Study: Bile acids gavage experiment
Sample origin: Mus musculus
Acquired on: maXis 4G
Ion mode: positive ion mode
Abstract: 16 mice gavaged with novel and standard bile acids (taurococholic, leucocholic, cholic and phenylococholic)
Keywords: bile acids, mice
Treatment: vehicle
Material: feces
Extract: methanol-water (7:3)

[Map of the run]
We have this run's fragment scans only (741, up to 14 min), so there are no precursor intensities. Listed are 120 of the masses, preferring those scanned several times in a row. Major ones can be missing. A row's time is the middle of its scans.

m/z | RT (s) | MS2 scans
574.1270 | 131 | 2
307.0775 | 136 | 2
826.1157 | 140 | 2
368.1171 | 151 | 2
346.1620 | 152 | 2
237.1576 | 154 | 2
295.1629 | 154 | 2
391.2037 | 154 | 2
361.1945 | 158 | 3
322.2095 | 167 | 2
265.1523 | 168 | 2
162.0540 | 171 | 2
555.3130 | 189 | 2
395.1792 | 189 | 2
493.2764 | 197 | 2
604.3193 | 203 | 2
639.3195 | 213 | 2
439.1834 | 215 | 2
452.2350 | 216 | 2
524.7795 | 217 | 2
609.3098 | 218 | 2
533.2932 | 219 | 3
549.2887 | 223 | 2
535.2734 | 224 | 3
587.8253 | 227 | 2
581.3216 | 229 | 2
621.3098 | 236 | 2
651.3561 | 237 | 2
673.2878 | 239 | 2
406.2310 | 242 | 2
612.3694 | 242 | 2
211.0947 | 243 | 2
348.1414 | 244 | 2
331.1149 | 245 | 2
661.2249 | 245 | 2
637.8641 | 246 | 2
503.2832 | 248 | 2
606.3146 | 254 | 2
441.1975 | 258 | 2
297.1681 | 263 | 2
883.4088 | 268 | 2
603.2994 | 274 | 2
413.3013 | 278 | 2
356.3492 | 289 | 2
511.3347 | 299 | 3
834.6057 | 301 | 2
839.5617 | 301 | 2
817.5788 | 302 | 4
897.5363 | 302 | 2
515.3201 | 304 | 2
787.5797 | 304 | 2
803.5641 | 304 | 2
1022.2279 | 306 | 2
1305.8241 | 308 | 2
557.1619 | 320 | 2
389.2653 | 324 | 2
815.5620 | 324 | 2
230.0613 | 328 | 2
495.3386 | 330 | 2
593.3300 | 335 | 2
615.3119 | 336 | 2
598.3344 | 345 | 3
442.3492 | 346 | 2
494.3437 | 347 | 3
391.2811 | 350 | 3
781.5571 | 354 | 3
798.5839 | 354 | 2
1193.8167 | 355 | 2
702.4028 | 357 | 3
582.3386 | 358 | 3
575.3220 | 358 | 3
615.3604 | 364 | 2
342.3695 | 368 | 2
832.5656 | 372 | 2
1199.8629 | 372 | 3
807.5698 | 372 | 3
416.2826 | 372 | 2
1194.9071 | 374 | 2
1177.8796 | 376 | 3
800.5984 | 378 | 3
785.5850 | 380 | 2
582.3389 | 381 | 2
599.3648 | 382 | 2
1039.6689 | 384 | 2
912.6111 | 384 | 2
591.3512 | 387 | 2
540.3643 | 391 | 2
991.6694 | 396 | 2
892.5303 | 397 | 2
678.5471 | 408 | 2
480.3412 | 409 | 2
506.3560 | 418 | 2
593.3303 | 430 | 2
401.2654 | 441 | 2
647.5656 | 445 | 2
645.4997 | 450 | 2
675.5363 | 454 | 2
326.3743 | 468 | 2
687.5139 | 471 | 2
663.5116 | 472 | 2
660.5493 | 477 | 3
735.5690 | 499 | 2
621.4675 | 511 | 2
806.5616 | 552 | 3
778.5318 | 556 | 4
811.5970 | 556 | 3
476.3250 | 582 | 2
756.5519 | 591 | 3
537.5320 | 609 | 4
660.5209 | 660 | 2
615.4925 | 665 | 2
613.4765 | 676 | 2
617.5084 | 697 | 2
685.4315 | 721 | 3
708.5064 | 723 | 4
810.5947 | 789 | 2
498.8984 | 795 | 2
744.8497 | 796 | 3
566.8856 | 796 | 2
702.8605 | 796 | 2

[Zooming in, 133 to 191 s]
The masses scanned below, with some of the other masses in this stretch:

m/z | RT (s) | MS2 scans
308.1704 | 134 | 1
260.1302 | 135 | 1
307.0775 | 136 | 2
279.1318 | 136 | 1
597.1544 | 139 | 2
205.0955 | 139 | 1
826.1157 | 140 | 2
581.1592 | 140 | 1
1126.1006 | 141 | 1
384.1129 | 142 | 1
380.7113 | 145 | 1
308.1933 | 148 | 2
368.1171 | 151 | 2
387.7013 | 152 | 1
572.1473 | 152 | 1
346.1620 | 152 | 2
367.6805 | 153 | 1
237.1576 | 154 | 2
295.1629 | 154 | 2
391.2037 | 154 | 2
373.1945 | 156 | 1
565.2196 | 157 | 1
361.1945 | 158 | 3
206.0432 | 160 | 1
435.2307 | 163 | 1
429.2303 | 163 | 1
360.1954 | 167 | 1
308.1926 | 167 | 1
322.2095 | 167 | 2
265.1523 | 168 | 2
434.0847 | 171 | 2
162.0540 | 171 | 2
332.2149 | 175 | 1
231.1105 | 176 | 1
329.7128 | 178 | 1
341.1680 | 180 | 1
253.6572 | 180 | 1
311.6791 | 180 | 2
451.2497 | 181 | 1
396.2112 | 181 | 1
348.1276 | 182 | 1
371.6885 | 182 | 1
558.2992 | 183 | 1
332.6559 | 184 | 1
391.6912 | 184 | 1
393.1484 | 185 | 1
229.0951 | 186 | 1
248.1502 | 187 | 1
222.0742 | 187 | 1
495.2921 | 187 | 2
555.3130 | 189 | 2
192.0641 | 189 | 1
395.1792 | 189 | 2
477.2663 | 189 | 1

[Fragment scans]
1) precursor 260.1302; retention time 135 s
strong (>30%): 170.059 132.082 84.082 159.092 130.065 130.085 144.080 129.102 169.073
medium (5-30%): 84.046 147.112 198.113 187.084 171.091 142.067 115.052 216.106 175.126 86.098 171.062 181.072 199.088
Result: Small ions: 130.065 C9H8N+. No formula scored well. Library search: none.

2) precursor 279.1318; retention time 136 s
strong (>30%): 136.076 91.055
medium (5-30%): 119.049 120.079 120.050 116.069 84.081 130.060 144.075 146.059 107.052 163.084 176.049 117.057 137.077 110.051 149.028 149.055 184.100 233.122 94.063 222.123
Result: Ion C14H19N2O4+, likely [M+H]+ of C14H18N2O4; structure open. (p = 0.80). Class: Carboxylic acids and derivatives.
Annotated peaks:
- 84.081 C5H10N+
- 91.055 C7H7+
- 119.049 C8H7O+
- 136.076 C8H10NO+
- 149.055 C4H9N2O4+

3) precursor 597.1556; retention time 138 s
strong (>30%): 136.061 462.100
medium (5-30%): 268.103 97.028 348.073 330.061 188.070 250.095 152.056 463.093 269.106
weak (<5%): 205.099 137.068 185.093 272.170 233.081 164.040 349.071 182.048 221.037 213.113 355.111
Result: Ion C20H26N10O10P+, likely [M+H]+ of C20H25N10O10P; structure open. (p = 0.94). Class: Purine nucleotides.
Candidates for C20H25N10O10P [M+H]+, with the chance of each:
- Nc1ncnc2c1ncn2C1OC(COP(=O)(O)OC2C(CO)OC(n3cnc4c(N)ncnc43)C2O)C(O)C1O: 0.46
- Nc1ncnc2c1ncn2C1OC(COP(=O)(O)OC2C(O)C(CO)OC2n2cnc3c(N)ncnc32)C(O)C1O: 0.18
- Nc1ncnc2c1ncn2C1OC(COP(=O)(O)OCC2OC(n3cnc4c(N)ncnc43)C(O)C2O)C(O)C1O: 0.03
- Nc1ncnc2c1ncn2C1OC(CO)C(OP(=O)(O)OC2C(CO)OC(n3cnc4c(N)ncnc43)C2O)C1O: 0.03
- other: 0.30
Annotated peaks:
- 97.028 C5H5O2+
- 185.093 C6H18O4P+
- 205.099 C9H18O3P+
- 250.095 C8H17N3O4P+

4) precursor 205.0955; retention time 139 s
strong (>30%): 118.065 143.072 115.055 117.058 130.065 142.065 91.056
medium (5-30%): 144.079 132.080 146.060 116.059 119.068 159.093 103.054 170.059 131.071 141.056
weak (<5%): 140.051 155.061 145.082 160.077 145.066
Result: Tryptophan, C11H12N2O2, [M+H]+, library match (level 2). SMILES NC(Cc1c[nH]c2ccccc12)C(=O)O Stereochemistry is not determined.
Annotated peaks:
- 103.054 C8H7+
- 115.055 C9H7+ (loss of C2H6N2O2)
- 117.058 C8H7N+•
- 118.065 C8H8N+ (loss of C3H5NO2)
- 130.065 C9H8N+ indolylmethyl (quinolinium)
- 132.080 C9H10N+ (loss of C2H3NO2)
- 142.065 C10H8N+ (loss of CH5NO2)
- 143.072 C10H9N+•
- 145.066 C10H9O+ (loss of CH4N2O)
- 146.060 C9H8NO+ (loss of C2H5NO)
- 155.061 C10H7N2+
- 170.059 C11H8NO+ (loss of H2O + NH3)

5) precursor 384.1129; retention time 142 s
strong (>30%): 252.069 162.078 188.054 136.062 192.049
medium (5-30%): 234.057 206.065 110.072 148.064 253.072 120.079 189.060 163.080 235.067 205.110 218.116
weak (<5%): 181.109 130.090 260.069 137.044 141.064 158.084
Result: [M+H]+ of C14H17N5O8. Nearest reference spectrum S-N6-succinyladenosine, n1(C2OC(CO)C(O)C2O)cnc2c(NC(CC(=O)O)C(=O)O)ncnc21; the fit is partial, so an isomer is as likely.
Annotated peaks:
- 136.062 C5H6N5+
- 162.078 C7H8N5+
- 188.054 C5H8N4O4+•
- 206.065 C7H12NO6+

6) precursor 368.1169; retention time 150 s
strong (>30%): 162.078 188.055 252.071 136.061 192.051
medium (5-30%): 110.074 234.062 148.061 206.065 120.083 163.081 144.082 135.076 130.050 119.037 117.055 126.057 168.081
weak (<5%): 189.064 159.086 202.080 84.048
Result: Mass differences fit C6H12O6 to 188.055. Small ions: 162.078 C7H8N5+, 130.050 C5H8NO3+, 117.055 C5H9O3+. No formula scored well. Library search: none.

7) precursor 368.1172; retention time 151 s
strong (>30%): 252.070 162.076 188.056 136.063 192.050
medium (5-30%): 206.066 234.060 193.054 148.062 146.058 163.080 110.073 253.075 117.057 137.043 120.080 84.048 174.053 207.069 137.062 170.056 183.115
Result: Ion C14H18N5O7+, likely [M+H]+ of C14H17N5O7; structure open. (p = 0.93). Class: Purine nucleosides.
Candidates for C14H17N5O7 [M+H]+, with the chance of each:
- O=C(O)CC(Nc1ncnc2c1ncn2C1CC(O)C(CO)O1)C(=O)O (in silico): 0.21
- other: 0.79
Annotated peaks:
- 120.080 C8H10N+
- 136.063 C7H8N2O+•
- 148.062 C6H6N5+
- 162.076 C6H12NO4+
- 170.056 C6H8N3O3+
- 192.050 C6H10NO6+
- 206.066 C7H12NO6+
- 234.060 C8H12NO7+

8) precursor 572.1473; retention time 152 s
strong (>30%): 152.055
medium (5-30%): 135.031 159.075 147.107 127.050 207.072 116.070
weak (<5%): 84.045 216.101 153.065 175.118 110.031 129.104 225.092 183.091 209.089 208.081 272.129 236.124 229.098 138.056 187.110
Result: Small ions: 127.050 C5H7N2O2+, 116.070 C5H10NO2+. No formula scored well. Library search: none.

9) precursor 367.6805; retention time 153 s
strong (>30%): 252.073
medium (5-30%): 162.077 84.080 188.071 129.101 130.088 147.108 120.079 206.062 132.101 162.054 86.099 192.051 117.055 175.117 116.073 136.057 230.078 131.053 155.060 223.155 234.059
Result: Small ions: 162.077 C7H8N5+, 84.080 C5H10N+. No formula scored well. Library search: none.

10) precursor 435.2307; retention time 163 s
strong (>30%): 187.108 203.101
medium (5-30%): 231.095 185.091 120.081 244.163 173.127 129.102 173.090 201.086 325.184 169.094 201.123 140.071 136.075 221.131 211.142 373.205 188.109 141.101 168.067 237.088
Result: Small ions: 140.071 C7H10NO2+, 136.075 C8H10NO+, 129.102 C6H13N2O+, 120.081 C8H10N+. No formula scored well. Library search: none.

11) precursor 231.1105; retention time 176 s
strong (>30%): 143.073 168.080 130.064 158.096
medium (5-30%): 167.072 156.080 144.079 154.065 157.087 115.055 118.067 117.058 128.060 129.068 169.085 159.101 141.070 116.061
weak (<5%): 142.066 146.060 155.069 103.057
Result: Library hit: Tetrahydroharman-3-carboxylic acid; C13H14N2O2; [M+H]+; c12ccccc1c1c([nH]2)C(C)NC(C(=O)O)C1. (Alkaloids and derivatives > Harmala alkaloids).
Annotated peaks:
- 115.055 C9H7+
- 141.070 C11H9+ (loss of C2H6N2O2)
- 143.073 C10H9N+•
- 146.060 C9H8NO+ (loss of C4H7NO)
- 154.065 C11H8N+ (loss of C2H7NO2)
- 158.096 C11H12N+ (loss of C2H3NO2)
- 167.072 C12H9N+•
- 168.080 C12H10N+ (loss of CH5NO2)

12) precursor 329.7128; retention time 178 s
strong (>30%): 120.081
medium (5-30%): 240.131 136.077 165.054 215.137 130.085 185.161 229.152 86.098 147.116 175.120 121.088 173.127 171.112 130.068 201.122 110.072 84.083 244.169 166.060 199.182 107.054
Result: Small ions: 120.081 C8H10N+. No formula scored well. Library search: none.

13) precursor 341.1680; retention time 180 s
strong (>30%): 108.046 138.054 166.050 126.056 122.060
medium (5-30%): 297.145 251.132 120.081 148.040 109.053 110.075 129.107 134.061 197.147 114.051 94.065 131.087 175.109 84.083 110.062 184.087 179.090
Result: Small ions: 122.060 C7H8NO+, 120.081 C8H10N+, 94.065 C6H8N+. No formula scored well. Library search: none.

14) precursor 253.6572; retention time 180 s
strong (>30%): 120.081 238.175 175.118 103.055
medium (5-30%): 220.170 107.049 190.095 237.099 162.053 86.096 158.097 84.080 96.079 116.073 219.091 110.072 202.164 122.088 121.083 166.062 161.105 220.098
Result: No formula scored well. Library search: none.

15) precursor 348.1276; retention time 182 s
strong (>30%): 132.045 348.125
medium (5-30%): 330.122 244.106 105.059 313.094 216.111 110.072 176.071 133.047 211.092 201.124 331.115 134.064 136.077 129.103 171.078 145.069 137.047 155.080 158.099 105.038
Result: Ion formula probably C15H18N5O5+. (p = 0.54).
Candidates for C15H17N5O5 [M+H]+, with the chance of each:
- CCCC(=O)ON1C(=O)C(CO)(N2NC=CN=[N+]2[O-])c2ccccc21: 0.10
- other: 0.90
Annotated peaks:
- 110.072 C5H8N3+
- 129.103 C6H13N2O+
- 132.045 C8H6NO+
- 176.071 C10H10NO2+
- 313.094 C15H13N4O4+ (loss of H2O + NH3)

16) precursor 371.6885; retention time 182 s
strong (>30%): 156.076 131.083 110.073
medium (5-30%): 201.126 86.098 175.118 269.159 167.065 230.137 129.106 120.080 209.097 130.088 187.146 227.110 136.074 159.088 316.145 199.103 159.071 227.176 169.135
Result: Small ions: 156.076 C6H10N3O2+. No formula scored well. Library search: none.

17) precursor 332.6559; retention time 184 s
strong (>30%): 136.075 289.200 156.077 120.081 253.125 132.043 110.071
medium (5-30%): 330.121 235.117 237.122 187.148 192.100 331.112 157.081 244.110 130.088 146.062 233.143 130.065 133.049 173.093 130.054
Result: Small ions: 130.065 C9H8N+, 120.081 C8H10N+, 110.071 C5H8N3+. No formula scored well. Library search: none.

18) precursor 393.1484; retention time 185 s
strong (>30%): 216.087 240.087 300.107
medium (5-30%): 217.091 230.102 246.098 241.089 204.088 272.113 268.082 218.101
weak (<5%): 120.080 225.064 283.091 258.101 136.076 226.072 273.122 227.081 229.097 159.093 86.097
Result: Tentatively COC(=O)NC(C(=O)OC)C(O)Cc1c(C)nc2n(C)c3nc[nH]c3c(=O)n12 (C16H20N6O6, [M+H]+). (p = 0.63).
Candidates for C16H20N6O6 [M+H]+, with the chance of each:
- COC(=O)NC(C(=O)OC)C(O)Cc1c(C)nc2n(C)c3nc[nH]c3c(=O)n12: 0.63
- COC(=O)NC(CC(O)c1c(C)nc2n(C)c3nc[nH]c3c(=O)n12)C(=O)OC (in silico): 0.03
- other: 0.34
Annotated peaks:
- 204.088 C9H10N5O+
- 218.101 C9H16NO5+
- 230.102 C10H16NO5+
- 272.113 C12H18NO6+
- 300.107 C11H16N4O6+•

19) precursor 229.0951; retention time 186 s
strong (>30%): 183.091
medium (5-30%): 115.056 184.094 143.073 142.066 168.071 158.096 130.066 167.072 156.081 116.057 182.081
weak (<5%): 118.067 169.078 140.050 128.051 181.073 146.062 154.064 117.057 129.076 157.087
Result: Ion C13H13N2O2+, likely [M+H]+ of C13H12N2O2; structure open. This scan alone may not settle the call. (p = 0.84).
Candidates for C13H12N2O2 [M+H]+, with the chance of each:
- CC1=NC(C(=O)O)Cc2c1[nH]c1ccccc21: 0.32
- CC1=NCC(C(=O)O)c2c1[nH]c1ccccc21: 0.04
- other: 0.64
Annotated peaks:
- 130.066 C9H8N+ (loss of C4H5NO2)
- 143.073 C10H9N+•
- 156.081 C11H10N+ (loss of C2H3NO2)
- 158.096 C11H12N+ (loss of C2HNO2)
- 183.091 C12H11N2+ (loss of CH2O2)

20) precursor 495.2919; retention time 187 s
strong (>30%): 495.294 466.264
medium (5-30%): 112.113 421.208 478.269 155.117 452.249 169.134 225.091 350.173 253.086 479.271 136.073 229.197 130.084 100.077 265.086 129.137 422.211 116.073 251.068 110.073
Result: Ion formula C28H39N4O4+; adduct and structure open. This scan alone may not settle the call.

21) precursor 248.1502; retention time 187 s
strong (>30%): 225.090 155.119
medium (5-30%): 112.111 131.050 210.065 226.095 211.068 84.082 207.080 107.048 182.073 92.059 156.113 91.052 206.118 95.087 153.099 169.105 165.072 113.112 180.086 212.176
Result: Small ions: 156.113 C7H14N3O+, 112.111 C7H14N+. No formula scored well. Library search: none.

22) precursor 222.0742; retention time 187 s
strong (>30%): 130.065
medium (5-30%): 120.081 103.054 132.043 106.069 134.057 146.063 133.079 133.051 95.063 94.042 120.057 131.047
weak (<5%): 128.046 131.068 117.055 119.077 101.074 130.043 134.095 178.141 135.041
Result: Ion formula probably C11H12NO4+. (p = 0.82).
Annotated peaks:
- 103.054 C8H7+
- 117.055 C5H9O3+
- 120.081 C8H10N+
- 130.065 C9H8N+ (loss of C2H4O4)

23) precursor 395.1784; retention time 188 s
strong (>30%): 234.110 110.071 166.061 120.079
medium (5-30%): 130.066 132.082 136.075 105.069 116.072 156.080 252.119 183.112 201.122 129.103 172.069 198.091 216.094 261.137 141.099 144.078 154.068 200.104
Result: Small ions: 110.071 C5H8N3+. No formula scored well. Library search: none.

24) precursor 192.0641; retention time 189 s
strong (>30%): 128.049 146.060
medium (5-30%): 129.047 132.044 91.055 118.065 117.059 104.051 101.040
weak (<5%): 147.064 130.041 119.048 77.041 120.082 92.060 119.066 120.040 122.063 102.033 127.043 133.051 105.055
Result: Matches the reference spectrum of (2-oxo-2,3-dihydro-1H-indol-3-yl)acetic acid. Formula C10H9NO3, ion [M+H]+, structure O=C(O)CC1C(=O)Nc2ccccc21. Alternative with the same formula: 2-oxo-1,2,3,4-tetrahydroquinoline-4-carboxylic acid (O=C1CC(C(=O)O)c2ccccc2N1). Class: Indoles and derivatives.
Annotated peaks:
- 118.065 C8H8N+ (loss of C2H2O3)
- 119.048 C8H7O+ (loss of C2H3NO2)
- 128.049 C9H6N+ (loss of CH2O2 + H2O)
- 132.044 C8H6NO+ (loss of C2H4O2)
- 146.060 C9H8NO+ (loss of CH2O2)

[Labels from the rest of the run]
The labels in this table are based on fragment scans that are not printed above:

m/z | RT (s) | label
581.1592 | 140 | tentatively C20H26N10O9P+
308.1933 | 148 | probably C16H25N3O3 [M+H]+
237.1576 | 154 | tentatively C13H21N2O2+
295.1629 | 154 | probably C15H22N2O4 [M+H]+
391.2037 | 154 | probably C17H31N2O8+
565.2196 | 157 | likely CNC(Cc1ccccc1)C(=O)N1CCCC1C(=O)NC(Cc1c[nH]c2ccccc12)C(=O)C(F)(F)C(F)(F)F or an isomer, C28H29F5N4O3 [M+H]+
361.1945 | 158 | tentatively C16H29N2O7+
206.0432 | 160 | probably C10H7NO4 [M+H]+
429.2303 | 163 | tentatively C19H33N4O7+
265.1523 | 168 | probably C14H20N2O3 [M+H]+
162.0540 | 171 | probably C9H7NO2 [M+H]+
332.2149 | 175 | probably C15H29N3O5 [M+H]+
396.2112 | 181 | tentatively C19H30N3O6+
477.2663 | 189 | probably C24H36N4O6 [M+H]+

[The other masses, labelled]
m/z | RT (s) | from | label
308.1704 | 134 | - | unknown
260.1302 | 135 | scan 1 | unknown
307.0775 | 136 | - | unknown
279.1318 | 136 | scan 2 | probably C14H18N2O4 [M+H]+
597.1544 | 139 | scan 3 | probably C20H25N10O10P [M+H]+
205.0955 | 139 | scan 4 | putatively Tryptophan, C11H12N2O2 [M+H]+
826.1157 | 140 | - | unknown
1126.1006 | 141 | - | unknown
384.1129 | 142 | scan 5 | tentatively S-N6-succinyladenosine or an isomer, C14H17N5O8 [M+H]+
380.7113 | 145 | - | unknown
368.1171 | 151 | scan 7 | probably C14H17N5O7 [M+H]+
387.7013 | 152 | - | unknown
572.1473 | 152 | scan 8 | unknown
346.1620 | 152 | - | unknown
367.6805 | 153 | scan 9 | unknown
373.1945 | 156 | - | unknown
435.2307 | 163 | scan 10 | unknown
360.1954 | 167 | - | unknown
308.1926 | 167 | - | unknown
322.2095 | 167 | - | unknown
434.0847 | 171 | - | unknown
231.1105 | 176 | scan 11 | putatively Tetrahydroharman-3-carboxylic acid, C13H14N2O2 [M+H]+
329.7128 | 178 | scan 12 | unknown
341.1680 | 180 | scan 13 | unknown
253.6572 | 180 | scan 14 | unknown
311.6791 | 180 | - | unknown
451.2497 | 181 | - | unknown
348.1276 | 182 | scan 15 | tentatively C15H18N5O5+
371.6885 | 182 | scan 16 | unknown
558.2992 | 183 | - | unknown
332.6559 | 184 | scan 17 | unknown
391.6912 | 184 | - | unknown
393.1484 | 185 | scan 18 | tentatively COC(=O)NC(C(=O)OC)C(O)Cc1c(C)nc2n(C)c3nc[nH]c3c(=O)n12, C16H20N6O6 [M+H]+
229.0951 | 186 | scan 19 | probably C13H12N2O2 [M+H]+
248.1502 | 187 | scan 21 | unknown
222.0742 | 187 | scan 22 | tentatively C11H12NO4+
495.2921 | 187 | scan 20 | probably C28H39N4O4+
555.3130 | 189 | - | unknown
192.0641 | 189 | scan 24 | putatively (2-oxo-2,3-dihydro-1H-indol-3-yl)acetic acid or an isomer, C10H9NO3 [M+H]+
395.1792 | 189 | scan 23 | unknown